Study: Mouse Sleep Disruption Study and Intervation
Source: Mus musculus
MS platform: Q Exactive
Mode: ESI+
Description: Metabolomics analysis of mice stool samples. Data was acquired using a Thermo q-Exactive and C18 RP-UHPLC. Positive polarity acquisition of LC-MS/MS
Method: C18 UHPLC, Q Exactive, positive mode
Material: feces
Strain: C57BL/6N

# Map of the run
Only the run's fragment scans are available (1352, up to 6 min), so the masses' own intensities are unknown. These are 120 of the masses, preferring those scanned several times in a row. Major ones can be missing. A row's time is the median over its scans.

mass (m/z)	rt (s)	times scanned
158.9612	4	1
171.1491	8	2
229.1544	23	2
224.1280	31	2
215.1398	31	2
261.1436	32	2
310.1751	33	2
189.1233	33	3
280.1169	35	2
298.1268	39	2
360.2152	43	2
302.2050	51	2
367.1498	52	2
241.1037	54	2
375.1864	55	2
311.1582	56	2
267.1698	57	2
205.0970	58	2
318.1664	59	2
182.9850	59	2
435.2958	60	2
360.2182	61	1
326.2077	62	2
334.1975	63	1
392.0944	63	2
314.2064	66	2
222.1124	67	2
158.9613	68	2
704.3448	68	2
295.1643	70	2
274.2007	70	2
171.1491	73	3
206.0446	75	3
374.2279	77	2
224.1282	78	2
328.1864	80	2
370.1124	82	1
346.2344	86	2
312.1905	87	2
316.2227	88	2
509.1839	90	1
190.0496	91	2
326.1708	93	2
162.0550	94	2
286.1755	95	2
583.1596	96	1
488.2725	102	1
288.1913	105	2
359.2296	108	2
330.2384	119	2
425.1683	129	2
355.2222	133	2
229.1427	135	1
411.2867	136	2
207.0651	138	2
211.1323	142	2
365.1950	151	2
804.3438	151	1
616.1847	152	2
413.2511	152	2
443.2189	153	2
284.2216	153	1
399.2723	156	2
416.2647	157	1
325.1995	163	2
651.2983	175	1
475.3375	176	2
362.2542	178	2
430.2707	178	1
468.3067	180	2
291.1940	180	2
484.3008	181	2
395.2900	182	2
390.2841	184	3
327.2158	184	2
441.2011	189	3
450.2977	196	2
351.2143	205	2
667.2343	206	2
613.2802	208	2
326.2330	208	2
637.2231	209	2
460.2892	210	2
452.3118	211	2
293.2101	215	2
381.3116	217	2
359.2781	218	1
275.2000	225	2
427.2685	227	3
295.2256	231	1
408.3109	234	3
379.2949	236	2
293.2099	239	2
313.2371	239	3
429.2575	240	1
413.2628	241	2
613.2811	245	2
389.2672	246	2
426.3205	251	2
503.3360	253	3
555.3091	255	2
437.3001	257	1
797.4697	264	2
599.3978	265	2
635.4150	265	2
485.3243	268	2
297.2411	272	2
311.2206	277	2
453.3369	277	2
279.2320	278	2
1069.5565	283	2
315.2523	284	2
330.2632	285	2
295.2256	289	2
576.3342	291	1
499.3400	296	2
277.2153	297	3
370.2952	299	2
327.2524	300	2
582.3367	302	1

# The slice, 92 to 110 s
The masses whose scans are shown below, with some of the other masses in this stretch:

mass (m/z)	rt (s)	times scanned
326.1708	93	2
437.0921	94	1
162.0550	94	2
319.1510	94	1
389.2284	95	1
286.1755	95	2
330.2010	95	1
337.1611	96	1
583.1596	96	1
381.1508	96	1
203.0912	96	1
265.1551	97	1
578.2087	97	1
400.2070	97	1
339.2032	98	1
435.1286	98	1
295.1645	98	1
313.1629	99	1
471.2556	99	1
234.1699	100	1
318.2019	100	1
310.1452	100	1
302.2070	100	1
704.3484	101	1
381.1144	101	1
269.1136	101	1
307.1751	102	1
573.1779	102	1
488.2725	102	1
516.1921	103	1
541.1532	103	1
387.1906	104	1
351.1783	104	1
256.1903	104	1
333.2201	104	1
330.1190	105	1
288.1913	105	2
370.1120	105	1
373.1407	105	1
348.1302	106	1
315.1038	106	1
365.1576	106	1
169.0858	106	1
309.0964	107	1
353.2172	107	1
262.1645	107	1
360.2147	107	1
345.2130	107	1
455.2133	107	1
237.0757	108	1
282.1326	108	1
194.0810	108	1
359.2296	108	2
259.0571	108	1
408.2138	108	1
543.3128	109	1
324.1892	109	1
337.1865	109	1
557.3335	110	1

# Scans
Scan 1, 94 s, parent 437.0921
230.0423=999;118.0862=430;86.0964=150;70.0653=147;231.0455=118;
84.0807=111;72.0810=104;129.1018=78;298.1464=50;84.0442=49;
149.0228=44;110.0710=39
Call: By mass alone: 118.0862 C5H12NO2+, 86.0964 C5H12N+, 84.0807 C5H10N+, 72.0810 C4H10N+, 70.0653 C4H8N+.

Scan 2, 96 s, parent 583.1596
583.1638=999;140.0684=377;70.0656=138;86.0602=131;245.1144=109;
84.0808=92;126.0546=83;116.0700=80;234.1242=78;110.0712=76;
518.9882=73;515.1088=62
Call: By mass alone: 116.0700 C5H10NO2+, 86.0602 C4H8NO+, 84.0808 C5H10N+, 70.0656 C4H8N+.

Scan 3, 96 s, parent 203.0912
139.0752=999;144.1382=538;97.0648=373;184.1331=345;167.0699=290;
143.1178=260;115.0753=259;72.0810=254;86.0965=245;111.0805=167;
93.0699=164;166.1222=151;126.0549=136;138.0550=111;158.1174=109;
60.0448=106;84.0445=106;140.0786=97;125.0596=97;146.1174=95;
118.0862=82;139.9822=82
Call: Mass differences fit 2 H2O to 167.0699, CH2O2 + H2O to 139.0752. By mass alone: 138.0550 C7H8NO2+, 93.0699 C7H9+, 84.0445 C4H6NO+, 72.0810 C4H10N+, 60.0448 C2H6NO+.

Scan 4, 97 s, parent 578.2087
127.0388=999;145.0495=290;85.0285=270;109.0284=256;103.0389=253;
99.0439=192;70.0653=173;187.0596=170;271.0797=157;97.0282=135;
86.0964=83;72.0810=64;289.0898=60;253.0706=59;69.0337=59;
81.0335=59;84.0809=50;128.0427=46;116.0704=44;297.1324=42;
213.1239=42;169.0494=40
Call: Formula candidates: C24H36NO15+ 0.62. Under C24H36NO15+: fragment formulas: 297.1324 C15H21O6+, 289.0898 C12H17O8+, 271.0797 C12H15O7+, 253.0706 C12H13O6+, 187.0596 C8H11O5+, 169.0494 C8H9O4+, 145.0495 C6H9O4+, 127.0388 C6H7O3+, 109.0284 C6H5O2+, 103.0389 C4H7O3+, 99.0439 C5H7O2+, 97.0282 C5H5O2+, 85.0285 C4H5O2+, 81.0335 C5H5O+, 69.0337 C4H5O+.

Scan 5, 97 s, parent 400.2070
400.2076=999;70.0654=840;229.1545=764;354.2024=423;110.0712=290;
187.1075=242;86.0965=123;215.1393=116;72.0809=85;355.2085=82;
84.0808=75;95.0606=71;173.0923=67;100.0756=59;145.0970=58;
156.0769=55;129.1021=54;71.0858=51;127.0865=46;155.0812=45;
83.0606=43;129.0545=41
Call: C18H30N3O7+; most likely C18H29N3O7 as [M+H]+. No structure assigned. Estimated probability 0.73.
Peaks:
  400.2076 precursor
  354.2024 C17H28N3O5+ loss of CH2O2
  229.1545 C11H21N2O3+
  215.1393 C10H19N2O3+
  187.1075 C8H15N2O3+
  173.0923 C7H13N2O3+
  156.0769 C6H10N3O2+
  155.0812 C7H11N2O2+
  145.0970 C6H13N2O2+
  129.1021 C6H13N2O+
  129.0545 C6H9O3+
  127.0865 C6H11N2O+
  110.0712 C5H8N3+
  100.0756 C5H10NO+
  95.0606 C5H7N2+
  86.0965 C5H12N+
  84.0808 C5H10N+
  83.0606 C4H7N2+
  72.0809 C4H10N+
  71.0858 C5H11+
  70.0654 C4H8N+

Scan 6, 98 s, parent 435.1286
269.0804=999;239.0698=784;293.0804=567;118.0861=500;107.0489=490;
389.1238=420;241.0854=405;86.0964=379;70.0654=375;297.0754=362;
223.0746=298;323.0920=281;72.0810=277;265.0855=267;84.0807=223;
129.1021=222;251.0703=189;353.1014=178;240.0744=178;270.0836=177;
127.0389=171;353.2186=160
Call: Mass differences fit CH2O2 to 389.1238. By mass alone: 118.0861 C5H12NO2+, 86.0964 C5H12N+, 84.0807 C5H10N+, 72.0810 C4H10N+, 70.0654 C4H8N+. Formula candidates: C22H19N4O6+ 0.24.

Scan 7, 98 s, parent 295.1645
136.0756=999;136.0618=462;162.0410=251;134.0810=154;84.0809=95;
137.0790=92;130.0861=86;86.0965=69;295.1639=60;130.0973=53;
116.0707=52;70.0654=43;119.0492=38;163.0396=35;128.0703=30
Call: C15H23N2O4+; most likely C15H22N2O4 as [M+H]+. No structure assigned. Estimated probability 0.95. Class: Carboxylic acids and derivatives.
Peaks:
  295.1639 precursor
  136.0756 C8H10NO+
  134.0810 C5H12NO3+
  130.0861 C6H12NO2+
  116.0707 C5H10NO2+
  86.0965 C5H12N+
  84.0809 C5H10N+
  70.0654 C4H8N+
Candidates for C15H22N2O4 [M+H]+, with the chance of each:
  H-Tyr-Leu-OH, CC(C)CC(NC(=O)C(N)Cc1ccc(O)cc1)C(=O)O (11%)
  H-Tyr-Ile-OH, CCC(C)C(NC(=O)C(N)Cc1ccc(O)cc1)C(=O)O (7%)
  not listed (82%)

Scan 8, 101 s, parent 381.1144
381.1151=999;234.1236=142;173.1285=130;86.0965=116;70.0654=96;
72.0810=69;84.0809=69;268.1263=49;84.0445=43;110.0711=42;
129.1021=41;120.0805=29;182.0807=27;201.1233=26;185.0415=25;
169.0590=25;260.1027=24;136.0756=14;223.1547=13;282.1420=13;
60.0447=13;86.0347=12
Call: By mass alone: 120.0805 C8H10N+, 86.0965 C5H12N+, 84.0809 C5H10N+, 84.0445 C4H6NO+, 72.0810 C4H10N+, 70.0654 C4H8N+, 60.0447 C2H6NO+.

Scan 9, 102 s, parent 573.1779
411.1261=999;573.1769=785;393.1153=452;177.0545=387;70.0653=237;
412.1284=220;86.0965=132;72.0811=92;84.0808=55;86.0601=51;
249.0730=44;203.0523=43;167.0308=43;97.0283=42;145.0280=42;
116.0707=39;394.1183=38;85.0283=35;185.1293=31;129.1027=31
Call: Mass differences fit C6H10O5 to 411.1261, C6H12O6 to 393.1153. By mass alone: 86.0965 C5H12N+, 86.0601 C4H8NO+, 84.0808 C5H10N+, 72.0811 C4H10N+, 70.0653 C4H8N+. Formula candidates: C20H33N2O17+ 0.13.

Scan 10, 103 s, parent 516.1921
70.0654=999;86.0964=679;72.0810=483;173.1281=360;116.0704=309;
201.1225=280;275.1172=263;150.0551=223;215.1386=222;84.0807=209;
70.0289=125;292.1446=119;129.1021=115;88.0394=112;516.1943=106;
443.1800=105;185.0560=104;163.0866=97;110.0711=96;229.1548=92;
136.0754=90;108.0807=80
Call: By mass alone: 116.0704 C5H10NO2+, 108.0807 C7H10N+, 88.0394 C3H6NO2+, 86.0964 C5H12N+, 84.0807 C5H10N+, 72.0810 C4H10N+, 70.0654 C4H8N+, 70.0289 C3H4NO+.

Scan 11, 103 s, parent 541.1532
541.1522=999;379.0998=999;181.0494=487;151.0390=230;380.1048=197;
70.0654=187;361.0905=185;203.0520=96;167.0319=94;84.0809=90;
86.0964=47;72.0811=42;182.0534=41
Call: Mass differences fit C6H10O5 to 379.0998, C6H12O6 to 361.0905. By mass alone: 84.0809 C5H10N+, 70.0654 C4H8N+.

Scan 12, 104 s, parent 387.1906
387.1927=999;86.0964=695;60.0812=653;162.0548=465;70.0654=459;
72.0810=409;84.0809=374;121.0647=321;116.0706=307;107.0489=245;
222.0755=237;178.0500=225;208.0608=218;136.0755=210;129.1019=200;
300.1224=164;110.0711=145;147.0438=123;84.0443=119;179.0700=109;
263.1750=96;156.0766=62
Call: C21H27N2O5+; most likely C21H27N2O5 as [M]+. No structure assigned. Estimated probability 0.89. Class: Carboxylic acids and derivatives.
Peaks:
  387.1927 precursor
  300.1224 C17H18NO4+ loss of C4H9NO
  263.1750 C15H23N2O2+
  222.0755 C11H12NO4+
  208.0608 C10H10NO4+
  179.0700 C10H11O3+
  178.0500 C9H8NO3+
  162.0548 C9H8NO2+
  147.0438 C9H7O2+
  136.0755 C8H10NO+
  129.1019 C6H13N2O+
  121.0647 C8H9O+
  116.0706 C5H10NO2+
  107.0489 C7H7O+
  86.0964 C5H12N+
  84.0809 C5H10N+
  84.0443 C4H6NO+
  72.0810 C4H10N+
  70.0654 C4H8N+
  60.0812 C3H10N+
Candidates for C21H27N2O5 [M]+, with the chance of each:
  C[N+](C)(C)C(Cc1ccc(O)cc1)C(=O)NC(Cc1ccc(O)cc1)C(=O)O (in silico) (22%)
  not listed (78%)

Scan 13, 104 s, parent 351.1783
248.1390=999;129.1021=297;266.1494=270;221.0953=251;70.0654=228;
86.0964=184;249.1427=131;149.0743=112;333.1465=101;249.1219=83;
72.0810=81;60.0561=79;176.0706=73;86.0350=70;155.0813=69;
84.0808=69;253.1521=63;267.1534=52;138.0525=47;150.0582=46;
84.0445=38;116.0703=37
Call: By mass alone: 86.0964 C5H12N+, 84.0808 C5H10N+, 72.0810 C4H10N+, 70.0654 C4H8N+.

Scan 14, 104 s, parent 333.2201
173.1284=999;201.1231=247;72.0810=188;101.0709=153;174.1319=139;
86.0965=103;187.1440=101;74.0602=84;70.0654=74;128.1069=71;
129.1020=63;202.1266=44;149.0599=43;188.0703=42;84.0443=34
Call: Tentatively Thr-Val-Ile, CCC(C)C(NC(=O)C(NC(=O)C(N)C(C)O)C(C)C)C(=O)O or a related isomer (C15H29N3O5, [M+H]+). The selected precursor is its M+1 isotope peak. Estimated probability 0.51.

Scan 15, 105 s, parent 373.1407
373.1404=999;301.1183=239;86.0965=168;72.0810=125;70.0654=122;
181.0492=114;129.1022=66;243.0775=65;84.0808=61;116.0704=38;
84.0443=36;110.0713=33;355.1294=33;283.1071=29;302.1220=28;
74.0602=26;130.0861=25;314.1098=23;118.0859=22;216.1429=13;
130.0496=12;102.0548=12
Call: Mass differences fit H2O to 355.1294. By mass alone: 130.0496 C5H8NO3+, 118.0859 C5H12NO2+, 116.0704 C5H10NO2+, 102.0548 C4H8NO2+, 86.0965 C5H12N+, 84.0808 C5H10N+, 84.0443 C4H6NO+, 74.0602 C3H8NO+, 72.0810 C4H10N+, 70.0654 C4H8N+. Formula candidates: C19H21N2O6+ 0.17.

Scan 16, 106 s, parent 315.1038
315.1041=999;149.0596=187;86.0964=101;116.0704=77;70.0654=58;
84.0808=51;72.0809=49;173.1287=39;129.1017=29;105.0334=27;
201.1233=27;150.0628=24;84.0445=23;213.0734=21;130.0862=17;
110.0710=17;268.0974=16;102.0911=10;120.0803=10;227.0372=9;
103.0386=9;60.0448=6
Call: By mass alone: 110.0710 C5H8N3+, 86.0964 C5H12N+, 84.0808 C5H10N+, 84.0445 C4H6NO+, 72.0809 C4H10N+, 70.0654 C4H8N+. Formula candidates: C10H15N6O6+ 0.23.

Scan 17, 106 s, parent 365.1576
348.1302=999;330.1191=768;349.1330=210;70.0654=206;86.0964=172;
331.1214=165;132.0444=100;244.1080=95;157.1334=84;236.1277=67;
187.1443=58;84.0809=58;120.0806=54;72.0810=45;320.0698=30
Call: Mass differences fit NH3 to 348.1302. By mass alone: 120.0806 C8H10N+, 86.0964 C5H12N+, 84.0809 C5H10N+, 70.0654 C4H8N+. Formula candidates: C18H22N4NaO3+ 0.30.

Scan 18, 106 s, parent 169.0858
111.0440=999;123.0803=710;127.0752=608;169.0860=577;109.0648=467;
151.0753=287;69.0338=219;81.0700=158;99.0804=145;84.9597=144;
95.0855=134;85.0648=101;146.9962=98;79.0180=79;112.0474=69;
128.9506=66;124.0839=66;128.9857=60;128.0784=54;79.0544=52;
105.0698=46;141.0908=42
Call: Ion formula C9H13O3+; adduct and structure open. Estimated probability 1.00.
Peaks:
  169.0860 precursor
  151.0753 C9H11O2+ loss of H2O
  141.0908 C8H13O2+ loss of CO
  127.0752 C7H11O2+ loss of C2H2O
  123.0803 C8H11O+ loss of CH2O2
  111.0440 C6H7O2+ loss of C3H6O
  109.0648 C7H9O+ loss of C2H4O2
  105.0698 C8H9+ loss of CH2O2 + H2O
  99.0804 C6H11O+ loss of C3H2O2
  95.0855 C7H11+ loss of C2H2O3
  85.0648 C5H9O+ loss of C4H4O2
  81.0700 C6H9+ loss of C3H4O3
  79.0544 C6H7+ loss of C3H6O3
  79.0180 C5H3O+ loss of C4H10O2
  69.0338 C4H5O+
Candidates for C9H12O3 [M+H]+, with the chance of each:
  3-methyl-2-(3-oxobutyl)-2H-furan-5-one, CC(=O)CCC1OC(=O)C=C1C (18%)
  Epoxyoxophorone, CC1(C)CC(=O)C2OC2(C)C1=O (4%)
  2-(3-oxobutyl)cyclopentane-1,3-dione, CC(=O)CCC1C(=O)CCC1=O (3%)
  CC(=O)CCC1=C(C)COC1=O (in silico) (3%)
  not listed (72%)

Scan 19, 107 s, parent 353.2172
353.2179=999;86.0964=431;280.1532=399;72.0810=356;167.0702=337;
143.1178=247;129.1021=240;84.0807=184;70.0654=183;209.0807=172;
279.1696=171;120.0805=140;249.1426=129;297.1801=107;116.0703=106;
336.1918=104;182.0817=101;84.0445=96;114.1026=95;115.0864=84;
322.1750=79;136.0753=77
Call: Formula C17H28N4O4 ([M+H]+), rings plus double bonds: 6. No structure assigned.
Peaks:
  353.2179 precursor
  336.1918 C17H26N3O4+ loss of NH3
  322.1750 C16H24N3O4+ loss of CH5N
  297.1801 C15H25N2O4+ loss of C2H4N2
  280.1532 C15H22NO4+ loss of C2H7N3
  279.1696 C15H23N2O3+ loss of C2H6N2O
  209.0807 C11H13O4+
  182.0817 C9H12NO3+
  167.0702 C9H11O3+
  143.1178 C7H15N2O+
  136.0753 C8H10NO+
  129.1021 C6H13N2O+
  120.0805 C8H10N+
  116.0703 C5H10NO2+
  115.0864 C5H11N2O+
  114.1026 C5H12N3+
  86.0964 C5H12N+
  84.0807 C5H10N+
  84.0445 C4H6NO+
  72.0810 C4H10N+
  70.0654 C4H8N+

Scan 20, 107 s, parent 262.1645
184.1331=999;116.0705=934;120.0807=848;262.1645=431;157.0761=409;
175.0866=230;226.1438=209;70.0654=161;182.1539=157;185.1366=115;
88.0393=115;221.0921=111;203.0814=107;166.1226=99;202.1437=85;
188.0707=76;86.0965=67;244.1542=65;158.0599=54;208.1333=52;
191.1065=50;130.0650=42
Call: C12H24NO5+; most likely C12H23NO5 as [M+H]+. No structure assigned. Estimated probability 0.76.
Peaks:
  262.1645 precursor
  244.1542 C12H22NO4+ loss of H2O
  226.1438 C12H20NO3+ loss of 2 H2O
  208.1333 C12H18NO2+ loss of 3 H2O
  202.1437 C10H20NO3+ loss of C2H4O2
  191.1065 C12H15O2+
  184.1331 C10H18NO2+ loss of C2H6O3
  182.1539 C11H20NO+ loss of CH4O4
  166.1226 C10H16NO+
  130.0650 C9H8N+
  120.0807 C8H10N+
  116.0705 C5H10NO2+
  88.0393 C3H6NO2+
  86.0965 C5H12N+
  70.0654 C4H8N+

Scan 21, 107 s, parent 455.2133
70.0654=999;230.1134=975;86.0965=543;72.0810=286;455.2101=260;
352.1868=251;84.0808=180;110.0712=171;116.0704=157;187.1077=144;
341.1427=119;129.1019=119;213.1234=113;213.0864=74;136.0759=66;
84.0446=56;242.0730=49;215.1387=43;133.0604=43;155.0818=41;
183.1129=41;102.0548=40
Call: Ion formula probably C20H31N4O8+. This spectrum alone may not be enough to confirm it. Estimated probability 0.56.
Peaks:
  455.2101 precursor
  352.1868 C17H26N3O5+
  230.1134 C9H16N3O4+
  215.1387 C10H19N2O3+
  213.1234 C10H17N2O3+
  213.0864 C9H13N2O4+
  187.1077 C8H15N2O3+
  183.1129 C9H15N2O2+
  155.0818 C7H11N2O2+
  136.0759 C8H10NO+
  133.0604 C4H9N2O3+
  129.1019 C6H13N2O+
  116.0704 C5H10NO2+
  110.0712 C5H8N3+
  102.0548 C4H8NO2+
  86.0965 C5H12N+
  84.0808 C5H10N+
  84.0446 C4H6NO+
  72.0810 C4H10N+
  70.0654 C4H8N+

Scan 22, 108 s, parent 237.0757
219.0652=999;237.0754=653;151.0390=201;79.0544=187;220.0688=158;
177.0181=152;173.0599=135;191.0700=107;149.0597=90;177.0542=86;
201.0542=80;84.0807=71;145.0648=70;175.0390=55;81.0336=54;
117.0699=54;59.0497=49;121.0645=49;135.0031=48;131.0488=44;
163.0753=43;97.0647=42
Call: Ion formula C12H13O5+; adduct and structure open. Estimated probability 1.00.
Peaks:
  237.0754 precursor
  219.0652 C12H11O4+ loss of H2O
  201.0542 C12H9O3+ loss of 2 H2O
  191.0700 C11H11O3+ loss of CH2O2
  177.0542 C10H9O3+ loss of C2H4O2
  177.0181 C9H5O4+ loss of C3H8O
  175.0390 C10H7O3+ loss of C2H6O2
  173.0599 C11H9O2+ loss of CH2O2 + H2O
  163.0753 C10H11O2+ loss of C2H2O3
  151.0390 C8H7O3+ loss of C4H6O2
  149.0597 C9H9O2+ loss of C3H4O3
  145.0648 C10H9O+ loss of C2H4O4
  131.0488 C9H7O+
  121.0645 C8H9O+
  117.0699 C9H9+
  97.0647 C6H9O+
  81.0336 C5H5O+
  79.0544 C6H7+
  59.0497 C3H7O+

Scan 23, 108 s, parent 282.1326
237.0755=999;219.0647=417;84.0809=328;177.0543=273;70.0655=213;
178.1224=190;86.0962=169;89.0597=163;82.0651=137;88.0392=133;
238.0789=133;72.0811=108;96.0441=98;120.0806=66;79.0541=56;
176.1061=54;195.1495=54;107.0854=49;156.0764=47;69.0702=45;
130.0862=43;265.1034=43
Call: Ion formula probably C14H20NO5+. A better scan would help confirm this. Estimated probability 0.86.
Peaks:
  237.0755 C12H13O5+ loss of C2H7N
  219.0647 C12H11O4+
  178.1224 C11H16NO+
  177.0543 C10H9O3+
  176.1061 C11H14NO+
  130.0862 C6H12NO2+
  120.0806 C8H10N+
  107.0854 C8H11+
  96.0441 C5H6NO+
  89.0597 C4H9O2+
  88.0392 C3H6NO2+
  86.0962 C5H12N+
  84.0809 C5H10N+
  82.0651 C5H8N+
  79.0541 C6H7+
  72.0811 C4H10N+
  70.0655 C4H8N+
  69.0702 C5H9+

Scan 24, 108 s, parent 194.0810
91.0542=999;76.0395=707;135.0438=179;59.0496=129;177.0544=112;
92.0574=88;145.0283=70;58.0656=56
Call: [M+H]+ of C10H11NO3: Phenylacetylglycine, O=C(O)CNC(=O)Cc1ccccc1. Estimated probability 0.91. Class: Carboxylic acids and derivatives.
Peaks:
  177.0544 C10H9O3+ loss of NH3
  145.0283 C9H5O2+
  135.0438 C8H7O2+ loss of C2H5NO
  91.0542 C7H7+ benzyl/tropylium
  76.0395 C2H6NO2+
  59.0496 C3H7O+
  58.0656 C3H8N+
Candidates for C10H11NO3 [M+H]+, with the chance of each:
  Phenylacetylglycine, O=C(O)CNC(=O)Cc1ccccc1 (91%)
  not listed (9%)

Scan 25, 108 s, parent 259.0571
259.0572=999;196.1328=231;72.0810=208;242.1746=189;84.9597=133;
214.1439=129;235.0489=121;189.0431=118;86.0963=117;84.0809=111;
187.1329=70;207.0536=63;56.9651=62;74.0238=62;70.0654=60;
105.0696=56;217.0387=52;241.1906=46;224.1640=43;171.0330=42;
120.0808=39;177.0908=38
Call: By mass alone: 105.0696 C8H9+, 74.0238 C2H4NO2+, 70.0654 C4H8N+.

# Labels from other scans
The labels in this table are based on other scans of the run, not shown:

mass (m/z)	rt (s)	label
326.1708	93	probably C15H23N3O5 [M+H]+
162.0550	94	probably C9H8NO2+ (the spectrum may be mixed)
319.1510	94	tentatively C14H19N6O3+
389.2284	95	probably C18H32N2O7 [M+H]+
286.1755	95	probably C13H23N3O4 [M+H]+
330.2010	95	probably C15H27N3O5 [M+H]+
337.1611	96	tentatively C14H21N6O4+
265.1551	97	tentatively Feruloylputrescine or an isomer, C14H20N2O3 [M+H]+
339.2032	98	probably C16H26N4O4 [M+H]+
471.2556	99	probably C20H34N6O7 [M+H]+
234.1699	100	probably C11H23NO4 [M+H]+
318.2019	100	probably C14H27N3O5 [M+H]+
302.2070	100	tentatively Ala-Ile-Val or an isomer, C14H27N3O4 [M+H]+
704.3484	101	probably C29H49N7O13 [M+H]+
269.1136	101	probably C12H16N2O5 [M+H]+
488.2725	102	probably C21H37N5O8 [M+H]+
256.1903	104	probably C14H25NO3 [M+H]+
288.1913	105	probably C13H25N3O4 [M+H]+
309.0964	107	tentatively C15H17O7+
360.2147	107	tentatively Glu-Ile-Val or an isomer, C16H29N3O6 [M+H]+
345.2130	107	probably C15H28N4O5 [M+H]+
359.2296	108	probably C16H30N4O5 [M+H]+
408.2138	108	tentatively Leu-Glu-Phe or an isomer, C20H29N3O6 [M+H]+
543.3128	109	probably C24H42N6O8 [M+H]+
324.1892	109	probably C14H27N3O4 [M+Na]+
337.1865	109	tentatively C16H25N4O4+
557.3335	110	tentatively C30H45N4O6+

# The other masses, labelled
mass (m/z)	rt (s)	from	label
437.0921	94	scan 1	unknown
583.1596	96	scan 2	unknown
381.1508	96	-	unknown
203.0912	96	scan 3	unknown
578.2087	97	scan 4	unknown
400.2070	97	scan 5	probably C18H29N3O7 [M+H]+
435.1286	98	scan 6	unknown
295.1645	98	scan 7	probably C15H22N2O4 [M+H]+
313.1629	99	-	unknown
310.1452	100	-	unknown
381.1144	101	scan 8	unknown
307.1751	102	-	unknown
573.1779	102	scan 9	unknown
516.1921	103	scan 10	unknown
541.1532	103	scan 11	unknown
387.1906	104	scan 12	probably C21H27N2O5 [M]+
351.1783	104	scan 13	unknown
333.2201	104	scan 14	perhaps an isotope peak of C15H30N3O5+
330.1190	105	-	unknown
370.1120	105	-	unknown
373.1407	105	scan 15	unknown
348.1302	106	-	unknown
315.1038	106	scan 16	unknown
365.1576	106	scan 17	unknown
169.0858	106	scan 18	C9H13O3+
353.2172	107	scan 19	probably C17H28N4O4 [M+H]+
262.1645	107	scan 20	probably C12H23NO5 [M+H]+
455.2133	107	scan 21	tentatively C20H31N4O8+
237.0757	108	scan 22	C12H13O5+
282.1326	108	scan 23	tentatively C14H20NO5+
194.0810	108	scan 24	Phenylacetylglycine, C10H11NO3 [M+H]+
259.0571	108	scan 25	unknown